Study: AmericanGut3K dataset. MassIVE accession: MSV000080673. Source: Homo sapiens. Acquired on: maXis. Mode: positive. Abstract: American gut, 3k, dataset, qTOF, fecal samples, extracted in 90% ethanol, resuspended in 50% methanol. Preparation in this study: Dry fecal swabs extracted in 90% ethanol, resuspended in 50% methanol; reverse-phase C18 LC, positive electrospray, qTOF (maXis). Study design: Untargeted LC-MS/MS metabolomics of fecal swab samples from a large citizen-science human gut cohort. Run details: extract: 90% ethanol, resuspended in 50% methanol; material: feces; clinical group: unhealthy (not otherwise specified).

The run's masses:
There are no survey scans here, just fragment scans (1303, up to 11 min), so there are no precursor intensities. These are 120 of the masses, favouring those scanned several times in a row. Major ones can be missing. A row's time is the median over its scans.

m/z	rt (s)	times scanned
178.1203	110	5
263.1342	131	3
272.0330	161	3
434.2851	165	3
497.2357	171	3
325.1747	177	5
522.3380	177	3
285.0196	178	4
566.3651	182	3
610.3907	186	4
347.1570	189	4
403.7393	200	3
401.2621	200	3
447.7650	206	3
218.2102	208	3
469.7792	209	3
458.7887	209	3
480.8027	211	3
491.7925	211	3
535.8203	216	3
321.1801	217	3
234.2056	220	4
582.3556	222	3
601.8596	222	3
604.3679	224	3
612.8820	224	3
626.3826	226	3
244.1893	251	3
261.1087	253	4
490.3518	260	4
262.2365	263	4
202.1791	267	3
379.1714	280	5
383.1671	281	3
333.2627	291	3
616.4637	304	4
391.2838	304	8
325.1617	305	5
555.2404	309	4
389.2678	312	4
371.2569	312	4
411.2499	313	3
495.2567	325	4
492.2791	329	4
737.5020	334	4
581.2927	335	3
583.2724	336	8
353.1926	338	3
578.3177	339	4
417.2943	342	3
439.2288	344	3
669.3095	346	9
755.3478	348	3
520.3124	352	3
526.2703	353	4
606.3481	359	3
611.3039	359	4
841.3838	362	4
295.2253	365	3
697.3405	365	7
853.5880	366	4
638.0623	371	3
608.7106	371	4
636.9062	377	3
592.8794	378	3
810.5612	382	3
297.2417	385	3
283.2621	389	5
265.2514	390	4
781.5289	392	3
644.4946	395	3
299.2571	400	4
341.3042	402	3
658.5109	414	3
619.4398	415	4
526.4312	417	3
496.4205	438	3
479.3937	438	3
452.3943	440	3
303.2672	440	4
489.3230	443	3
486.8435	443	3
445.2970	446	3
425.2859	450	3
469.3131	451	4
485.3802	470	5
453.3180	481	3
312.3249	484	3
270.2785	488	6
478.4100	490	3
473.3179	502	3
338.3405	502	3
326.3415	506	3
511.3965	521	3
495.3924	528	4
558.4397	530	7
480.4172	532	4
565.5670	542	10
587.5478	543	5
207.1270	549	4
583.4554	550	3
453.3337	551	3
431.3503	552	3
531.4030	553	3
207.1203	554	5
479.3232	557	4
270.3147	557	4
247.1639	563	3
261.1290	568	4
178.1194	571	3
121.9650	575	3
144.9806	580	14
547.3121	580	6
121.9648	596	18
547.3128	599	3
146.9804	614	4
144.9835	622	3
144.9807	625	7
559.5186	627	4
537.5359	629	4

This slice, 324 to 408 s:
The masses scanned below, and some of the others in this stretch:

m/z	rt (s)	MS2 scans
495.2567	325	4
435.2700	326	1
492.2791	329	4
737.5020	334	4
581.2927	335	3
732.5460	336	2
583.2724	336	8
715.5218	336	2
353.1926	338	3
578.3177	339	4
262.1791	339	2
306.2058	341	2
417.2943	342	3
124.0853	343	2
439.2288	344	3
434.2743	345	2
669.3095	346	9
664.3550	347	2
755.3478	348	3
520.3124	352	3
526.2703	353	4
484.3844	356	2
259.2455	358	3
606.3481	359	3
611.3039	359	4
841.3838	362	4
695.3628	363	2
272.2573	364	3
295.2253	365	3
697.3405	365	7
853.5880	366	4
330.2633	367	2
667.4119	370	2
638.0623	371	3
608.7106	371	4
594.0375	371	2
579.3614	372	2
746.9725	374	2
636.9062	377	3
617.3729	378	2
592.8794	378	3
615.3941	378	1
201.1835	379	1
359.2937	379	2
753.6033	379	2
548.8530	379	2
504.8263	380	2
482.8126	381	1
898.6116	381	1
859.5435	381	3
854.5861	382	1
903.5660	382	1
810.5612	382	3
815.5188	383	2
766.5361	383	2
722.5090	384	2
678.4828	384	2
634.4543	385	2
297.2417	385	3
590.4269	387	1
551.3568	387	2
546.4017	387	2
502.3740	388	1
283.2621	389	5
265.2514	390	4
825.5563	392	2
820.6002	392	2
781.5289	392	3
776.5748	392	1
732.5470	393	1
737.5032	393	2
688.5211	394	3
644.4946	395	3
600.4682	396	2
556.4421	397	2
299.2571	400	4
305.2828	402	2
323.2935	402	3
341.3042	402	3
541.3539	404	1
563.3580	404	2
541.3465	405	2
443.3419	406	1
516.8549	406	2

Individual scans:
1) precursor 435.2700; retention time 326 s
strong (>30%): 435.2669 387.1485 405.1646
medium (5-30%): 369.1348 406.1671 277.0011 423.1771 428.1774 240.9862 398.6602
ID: No formula scored well. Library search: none.

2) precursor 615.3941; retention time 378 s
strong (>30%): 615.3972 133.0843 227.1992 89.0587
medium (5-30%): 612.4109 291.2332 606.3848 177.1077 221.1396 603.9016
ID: Tentative composition C29H59O13+.

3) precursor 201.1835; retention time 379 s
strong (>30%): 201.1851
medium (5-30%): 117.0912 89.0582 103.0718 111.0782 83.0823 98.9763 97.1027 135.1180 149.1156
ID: Tentative composition C12H25O2+. This scan alone may not settle the call.

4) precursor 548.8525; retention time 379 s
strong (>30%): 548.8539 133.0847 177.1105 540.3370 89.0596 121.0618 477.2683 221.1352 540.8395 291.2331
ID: Low-mass fragments fit 89.0596 C4H9O2+. Commonly read as 89.0596 (polyethylene glycol unit), though other structures fit. No formula scored well. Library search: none.

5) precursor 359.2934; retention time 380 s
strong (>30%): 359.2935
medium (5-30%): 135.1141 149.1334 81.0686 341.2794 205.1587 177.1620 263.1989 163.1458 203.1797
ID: Composition C24H39O2+; not identified further. This scan alone may not settle the call.

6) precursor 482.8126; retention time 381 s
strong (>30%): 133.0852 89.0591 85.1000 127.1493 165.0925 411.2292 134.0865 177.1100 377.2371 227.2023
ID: Low-mass fragments fit 89.0591 C4H9O2+, 85.1000 C6H13+. Commonly read as 89.0591 (polyethylene glycol unit), though other structures fit. No formula scored well. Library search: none.

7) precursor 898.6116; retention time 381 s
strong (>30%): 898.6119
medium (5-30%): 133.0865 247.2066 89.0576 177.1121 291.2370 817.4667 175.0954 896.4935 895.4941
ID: Tentative composition C45H88NO16+.

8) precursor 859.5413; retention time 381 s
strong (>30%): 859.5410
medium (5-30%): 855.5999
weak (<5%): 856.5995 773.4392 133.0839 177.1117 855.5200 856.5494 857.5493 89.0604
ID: Tentative composition C43H80NaO15+. This scan alone may not settle the call.

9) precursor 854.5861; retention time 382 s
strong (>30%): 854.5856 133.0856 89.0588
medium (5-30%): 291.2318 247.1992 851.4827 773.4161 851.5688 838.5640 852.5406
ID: Tentatively CCCCCCCCCc1ccc(OCCOCCOCCOCCOCCOCCOCCOCCOCCOCCOCCOCCOCCOCCO)cc1 (C43H80O15, [M+NH4]+).
Peak formulas, by exact mass: 89.0588 C4H9O2+; 133.0856 C6H13O3+; 291.2318 C19H31O2+; 854.5856 precursor
Ranked candidates for C43H80O15 [M+NH4]+: CCCCCCCCCc1ccc(OCCOCCOCCOCCOCCOCCOCCOCCOCCOCCOCCOCCOCCOCCO)cc1: 0.66; other: 0.34

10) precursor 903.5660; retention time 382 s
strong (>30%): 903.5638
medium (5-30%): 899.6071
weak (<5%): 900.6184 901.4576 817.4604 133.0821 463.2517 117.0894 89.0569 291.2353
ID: Tentative composition C45H84NaO16+. This ion alone may not settle the call.

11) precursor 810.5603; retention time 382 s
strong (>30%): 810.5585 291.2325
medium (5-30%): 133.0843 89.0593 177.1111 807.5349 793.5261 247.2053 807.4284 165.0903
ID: C41H80NO14+; most likely C41H76O14 as [M+NH4]+. No structure assigned.
Peak formulas, by exact mass: 89.0593 C4H9O2+; 165.0903 C10H13O2+; 177.1111 C8H17O4+; 247.2053 C17H27O+; 291.2325 C19H31O2+; 793.5261 C41H77O14+; 810.5585 precursor
Ranked candidates for C41H76O14 [M+NH4]+: CCCCCCCCCc1ccc(OCCOCCOCCOCCOCCOCCOCCOCCOCCOCCOCCOCCOCCO)cc1: 0.44; other: 0.56

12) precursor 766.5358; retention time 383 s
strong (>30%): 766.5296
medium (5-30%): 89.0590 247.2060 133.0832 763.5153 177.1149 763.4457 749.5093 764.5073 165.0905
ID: Tentative composition C39H76NO13+. This scan alone may not settle the call.

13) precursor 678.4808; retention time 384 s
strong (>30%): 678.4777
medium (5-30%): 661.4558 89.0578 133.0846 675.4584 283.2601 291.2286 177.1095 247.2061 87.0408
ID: Tentative composition C35H68NO11+. This scan alone may not settle the call.

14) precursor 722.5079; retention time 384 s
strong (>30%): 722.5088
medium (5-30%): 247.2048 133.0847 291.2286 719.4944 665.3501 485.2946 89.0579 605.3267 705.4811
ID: Composition C37H72NO12+; not identified further. This scan alone may not settle the call.

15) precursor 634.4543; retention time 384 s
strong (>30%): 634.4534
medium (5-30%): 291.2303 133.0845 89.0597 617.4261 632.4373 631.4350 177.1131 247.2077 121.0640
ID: Composition C33H64NO10+; not identified further.

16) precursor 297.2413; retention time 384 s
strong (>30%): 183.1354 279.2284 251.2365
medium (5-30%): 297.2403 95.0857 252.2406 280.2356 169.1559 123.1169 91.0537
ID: Composition C18H33O3+; not identified further. This scan alone may not settle the call.

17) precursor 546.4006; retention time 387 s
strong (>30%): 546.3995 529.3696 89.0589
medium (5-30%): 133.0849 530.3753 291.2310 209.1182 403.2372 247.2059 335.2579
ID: Composition C29H56NO8+; not identified further. This scan alone may not settle the call.
Peak formulas, by exact mass: 209.1182 C15H15N+•; 247.2059 C17H27O+; 291.2310 C19H31O2+; 529.3696 C29H53O8+; 546.3995 precursor

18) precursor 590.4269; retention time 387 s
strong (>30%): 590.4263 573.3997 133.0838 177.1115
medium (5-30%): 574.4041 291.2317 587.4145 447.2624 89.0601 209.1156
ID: Tentatively CCCCCCCCCc1ccc(OCCOCCOCCOCCOCCOCCOCCOCCO)cc1 (C31H56O9, [M+NH4]+).

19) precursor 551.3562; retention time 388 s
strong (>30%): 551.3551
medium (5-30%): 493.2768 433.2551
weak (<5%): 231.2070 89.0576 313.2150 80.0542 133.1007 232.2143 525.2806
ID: Tentative composition C31H51O8+. This scan alone may not settle the call.

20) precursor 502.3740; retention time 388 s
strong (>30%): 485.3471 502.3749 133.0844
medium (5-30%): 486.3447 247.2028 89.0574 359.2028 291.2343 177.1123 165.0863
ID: Tentative composition C27H52NO7+. This scan alone may not settle the call.

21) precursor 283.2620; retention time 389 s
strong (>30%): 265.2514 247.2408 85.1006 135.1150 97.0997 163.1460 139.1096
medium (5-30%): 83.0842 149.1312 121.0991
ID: Composition C18H35O2+; not identified further. This scan alone may not settle the call.

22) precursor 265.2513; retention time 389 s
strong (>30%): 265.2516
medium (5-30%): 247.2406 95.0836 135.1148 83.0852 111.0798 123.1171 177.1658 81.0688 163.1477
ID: Composition C18H33O+; not identified further. This scan alone may not settle the call.

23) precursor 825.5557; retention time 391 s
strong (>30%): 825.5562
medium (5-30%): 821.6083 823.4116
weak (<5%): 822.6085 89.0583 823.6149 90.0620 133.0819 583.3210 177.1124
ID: Tentative composition C40H82NaO15+. This ion alone may not settle the call.

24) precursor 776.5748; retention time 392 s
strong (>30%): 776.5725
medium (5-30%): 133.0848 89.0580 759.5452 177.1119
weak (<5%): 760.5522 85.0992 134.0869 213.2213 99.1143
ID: C38H82NO14+; most likely C38H78O14 as [M+NH4]+. No structure assigned. Class: Organooxygen compounds. This scan alone may not settle the call.
Peak formulas, by exact mass: 133.0848 C6H13O3+; 177.1119 C8H17O4+; 213.2213 C14H29O+; 759.5452 C38H79O14+; 776.5725 precursor
Ranked candidates for C38H78O14 [M+NH4]+: CCCCCCCCCCCCOCCOCCOCCOCCOCCOCCOCCOCCOCCOCCOCCOCCOCCO: 0.37; other: 0.63

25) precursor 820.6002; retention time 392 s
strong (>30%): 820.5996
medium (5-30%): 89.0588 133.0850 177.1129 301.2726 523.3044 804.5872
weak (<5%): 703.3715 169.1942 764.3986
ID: C40H86NO15+; most likely C40H82O15 as [M+NH4]+. No structure assigned.

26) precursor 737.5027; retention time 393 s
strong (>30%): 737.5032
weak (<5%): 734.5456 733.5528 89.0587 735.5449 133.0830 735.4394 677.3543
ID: Tentative composition C36H74NaO13+. This ion alone may not settle the call.

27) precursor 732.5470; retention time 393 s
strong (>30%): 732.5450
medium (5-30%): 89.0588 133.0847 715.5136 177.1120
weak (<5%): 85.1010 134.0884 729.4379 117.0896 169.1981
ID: Tentatively CCCCCCCCCCCCOCCOCCOCCOCCOCCOCCOCCOCCOCCOCCOCCOCCO or a related isomer (C36H74O13, [M+NH4]+). This scan alone may not settle the call.
Peak formulas, by exact mass: 85.1010 C6H13+; 89.0588 C4H9O2+; 133.0847 C6H13O3+; 177.1120 C8H17O4+; 732.5450 precursor
Ranked candidates for C36H74O13 [M+NH4]+: CCCCCCCCCCCCOCCOCCOCCOCCOCCOCCOCCOCCOCCOCCOCCOCCO: 0.35; CCCCCCOCCOCCOCCOCCOCCOCCOCCOCCOCCOCCOCCOCCOCCCCCC: 0.04; CCCCCCCOCCOCCOCCOCCOCCOCCOCCOCCOCCOCCOCCOCCOCCCCC: 0.03; other: 0.58

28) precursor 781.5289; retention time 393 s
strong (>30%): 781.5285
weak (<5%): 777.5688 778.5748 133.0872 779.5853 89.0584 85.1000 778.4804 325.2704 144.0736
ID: Appears at about the same time as scan 24, and together they fit one molecule, C38H78O14, as [M+NH4]+ there and [M+Na]+ here. That would make the ion C38H78NaO14+.

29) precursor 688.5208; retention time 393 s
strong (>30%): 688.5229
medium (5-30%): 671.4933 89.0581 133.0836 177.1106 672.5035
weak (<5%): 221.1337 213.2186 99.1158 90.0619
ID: Composition C34H74NO12+; not identified further. This scan alone may not settle the call.

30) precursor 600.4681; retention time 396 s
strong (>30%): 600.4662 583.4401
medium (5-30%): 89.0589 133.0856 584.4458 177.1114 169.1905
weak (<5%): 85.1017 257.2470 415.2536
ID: Tentatively Polidocanol, CCCCCCCCCCCCOCCOCCOCCOCCOCCOCCOCCOCCOCCO or a related isomer (C30H62O10, [M+NH4]+).
Peak formulas, by exact mass: 85.1017 C6H13+; 89.0589 C4H9O2+; 133.0856 C6H13O3+; 177.1114 C8H17O4+; 257.2470 C16H33O2+; 415.2536 C18H39O10+; 583.4401 C30H63O10+; 600.4662 precursor

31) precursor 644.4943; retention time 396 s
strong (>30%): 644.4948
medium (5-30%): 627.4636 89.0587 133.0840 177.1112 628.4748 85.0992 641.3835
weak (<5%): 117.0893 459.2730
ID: Tentatively CCCCCCCCCCCCOCCOCCOCCOCCOCCOCCOCCOCCOCCOCCO or a related isomer (C32H66O11, [M+NH4]+). This scan alone may not settle the call.
Peak formulas, by exact mass: 89.0587 C4H9O2+; 177.1112 C8H17O4+; 627.4636 C32H67O11+; 644.4948 precursor

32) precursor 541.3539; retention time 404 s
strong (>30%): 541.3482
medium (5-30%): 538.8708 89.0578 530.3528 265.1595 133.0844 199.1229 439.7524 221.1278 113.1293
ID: No formula scored well. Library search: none.

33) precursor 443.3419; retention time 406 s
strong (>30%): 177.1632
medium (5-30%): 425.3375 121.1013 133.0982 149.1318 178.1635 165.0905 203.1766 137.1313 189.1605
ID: Low-mass fragments fit 149.1318 C11H17+, 121.1013 C9H13+. No formula scored well. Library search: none.

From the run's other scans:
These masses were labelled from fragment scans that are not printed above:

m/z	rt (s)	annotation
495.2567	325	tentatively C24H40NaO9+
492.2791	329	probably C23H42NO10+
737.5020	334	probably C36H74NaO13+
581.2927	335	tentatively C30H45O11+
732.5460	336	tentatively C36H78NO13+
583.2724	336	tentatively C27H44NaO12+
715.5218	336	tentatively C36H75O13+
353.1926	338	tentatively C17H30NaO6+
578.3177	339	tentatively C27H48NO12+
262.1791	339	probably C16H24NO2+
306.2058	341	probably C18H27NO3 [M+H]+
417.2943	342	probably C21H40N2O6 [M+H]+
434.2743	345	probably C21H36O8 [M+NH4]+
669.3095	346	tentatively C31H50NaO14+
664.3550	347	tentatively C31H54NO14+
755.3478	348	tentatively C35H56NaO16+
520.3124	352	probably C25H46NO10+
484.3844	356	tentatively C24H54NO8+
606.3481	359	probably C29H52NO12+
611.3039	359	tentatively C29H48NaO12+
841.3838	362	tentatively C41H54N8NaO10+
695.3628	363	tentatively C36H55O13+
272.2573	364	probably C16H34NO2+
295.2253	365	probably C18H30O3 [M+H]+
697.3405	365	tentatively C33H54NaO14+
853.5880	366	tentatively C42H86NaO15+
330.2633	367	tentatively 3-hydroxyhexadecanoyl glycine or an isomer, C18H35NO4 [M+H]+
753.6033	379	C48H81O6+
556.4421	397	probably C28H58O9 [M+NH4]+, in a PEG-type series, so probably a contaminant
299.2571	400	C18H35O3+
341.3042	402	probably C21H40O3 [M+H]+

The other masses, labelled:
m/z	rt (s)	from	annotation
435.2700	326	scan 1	unknown
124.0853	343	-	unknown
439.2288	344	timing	probably [M+Na]+ of the molecule that gives 434.2743 (C21H36O8)
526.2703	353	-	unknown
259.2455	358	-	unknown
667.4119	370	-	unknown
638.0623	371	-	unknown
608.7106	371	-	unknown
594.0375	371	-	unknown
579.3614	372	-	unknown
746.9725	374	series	probably a PEG-type polymer or detergent, in a series 44.026 Da apart in neutral mass
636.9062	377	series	probably a PEG-type polymer or detergent, in a series 44.026 Da apart in neutral mass
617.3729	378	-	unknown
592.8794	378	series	probably a PEG-type polymer or detergent, in a series 44.026 Da apart in neutral mass
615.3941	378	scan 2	tentatively C29H59O13+
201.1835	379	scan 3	tentatively C12H25O2+
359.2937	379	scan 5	probably C24H39O2+
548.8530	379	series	probably a PEG-type polymer or detergent, in a series 44.026 Da apart in neutral mass
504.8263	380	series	probably a PEG-type polymer or detergent, in a series 44.026 Da apart in neutral mass
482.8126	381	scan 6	unknown
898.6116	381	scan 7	tentatively C45H88NO16+, in a PEG-type series, so probably a contaminant
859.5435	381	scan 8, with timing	probably [M+Na]+ of the molecule that gives 854.5861 (C43H80O15), usually a lab contaminant
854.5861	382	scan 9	tentatively CCCCCCCCCc1ccc(OCCOCCOCCOCCOCCOCCOCCOCCOCCOCCOCCOCCOCCOCCO)cc1, C43H80O15 [M+NH4]+, usually a lab contaminant
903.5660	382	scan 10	tentatively C45H84NaO16+
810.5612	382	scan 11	probably C41H76O14 [M+NH4]+, in a PEG-type series, so probably a contaminant
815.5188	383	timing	probably [M+Na]+ of the molecule that gives 810.5612 (C41H76O14), in a PEG-type series, so probably a contaminant
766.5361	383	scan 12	tentatively C39H76NO13+, in a PEG-type series, so probably a contaminant
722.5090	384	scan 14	probably C37H72NO12+, in a PEG-type series, so probably a contaminant
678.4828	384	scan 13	tentatively C35H68NO11+, in a PEG-type series, so probably a contaminant
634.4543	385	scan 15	probably C33H64NO10+, in a PEG-type series, so probably a contaminant
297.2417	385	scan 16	probably C18H33O3+
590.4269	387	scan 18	tentatively CCCCCCCCCc1ccc(OCCOCCOCCOCCOCCOCCOCCOCCO)cc1, C31H56O9 [M+NH4]+, usually a lab contaminant
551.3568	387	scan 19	tentatively C31H51O8+
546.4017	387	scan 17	probably C29H56NO8+, in a PEG-type series, so probably a contaminant
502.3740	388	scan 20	tentatively C27H52NO7+, in a PEG-type series, so probably a contaminant
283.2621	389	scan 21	probably C18H35O2+
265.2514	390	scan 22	probably C18H33O+
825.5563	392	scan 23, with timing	probably [M+Na]+ of the molecule that gives 820.6002 (C40H82O15), in a PEG-type series, so probably a contaminant
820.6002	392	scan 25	probably C40H82O15 [M+NH4]+, in a PEG-type series, so probably a contaminant
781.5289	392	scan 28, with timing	probably [M+Na]+ of the molecule that gives 776.5748 (C38H78O14), in a PEG-type series, so probably a contaminant
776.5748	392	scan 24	probably C38H78O14 [M+NH4]+, in a PEG-type series, so probably a contaminant
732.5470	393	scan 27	tentatively CCCCCCCCCCCCOCCOCCOCCOCCOCCOCCOCCOCCOCCOCCOCCOCCO or an isomer, C36H74O13 [M+NH4]+, usually a lab contaminant
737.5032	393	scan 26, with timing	probably [M+Na]+ of the molecule that gives 732.5470 (C36H74O13), usually a lab contaminant
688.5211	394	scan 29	probably C34H74NO12+, in a PEG-type series, so probably a contaminant
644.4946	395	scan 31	tentatively CCCCCCCCCCCCOCCOCCOCCOCCOCCOCCOCCOCCOCCOCCO or an isomer, C32H66O11 [M+NH4]+, usually a lab contaminant
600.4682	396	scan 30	tentatively Polidocanol or an isomer, C30H62O10 [M+NH4]+, usually a lab contaminant
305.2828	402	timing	probably [M+H-2H2O]+ of the molecule that gives 341.3042 (C21H40O3)
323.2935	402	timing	probably [M+H-H2O]+ of the molecule that gives 341.3042 (C21H40O3)
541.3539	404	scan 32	unknown
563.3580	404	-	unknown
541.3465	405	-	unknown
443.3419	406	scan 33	unknown
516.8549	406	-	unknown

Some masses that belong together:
- At 345 s, 2 masses probably come from one molecule, C21H36O8: 434.2743 [M+NH4]+ and 439.2288 [M+Na]+.
- At 382 s, 2 masses probably come from one molecule, tentatively CCCCCCCCCc1ccc(OCCOCCOCCOCCOCCOCCOCCOCCOCCOCCOCCOCCOCCOCCO)cc1 (C43H80O15), usually a lab contaminant: 854.5861 [M+NH4]+ and 859.5435 [M+Na]+.
- At 382 s, 2 masses probably come from one molecule, C41H76O14, in a PEG-type series, so probably a contaminant: 810.5612 [M+NH4]+ and 815.5188 [M+Na]+.
- At 392 s, 2 masses probably come from one molecule, C40H82O15, in a PEG-type series, so probably a contaminant: 820.6002 [M+NH4]+ and 825.5563 [M+Na]+.
- At 392 s, 2 masses probably come from one molecule, C38H78O14, in a PEG-type series, so probably a contaminant: 776.5748 [M+NH4]+ and 781.5289 [M+Na]+.
- At 393 s, 2 masses probably come from one molecule, tentatively CCCCCCCCCCCCOCCOCCOCCOCCOCCOCCOCCOCCOCCOCCOCCOCCO or an isomer (C36H74O13), usually a lab contaminant: 732.5470 [M+NH4]+ and 737.5032 [M+Na]+.
- At 402 s, 3 masses probably come from one molecule, C21H40O3: 341.3042 [M+H]+, 323.2935 [M+H-H2O]+ and 305.2828 [M+H-2H2O]+.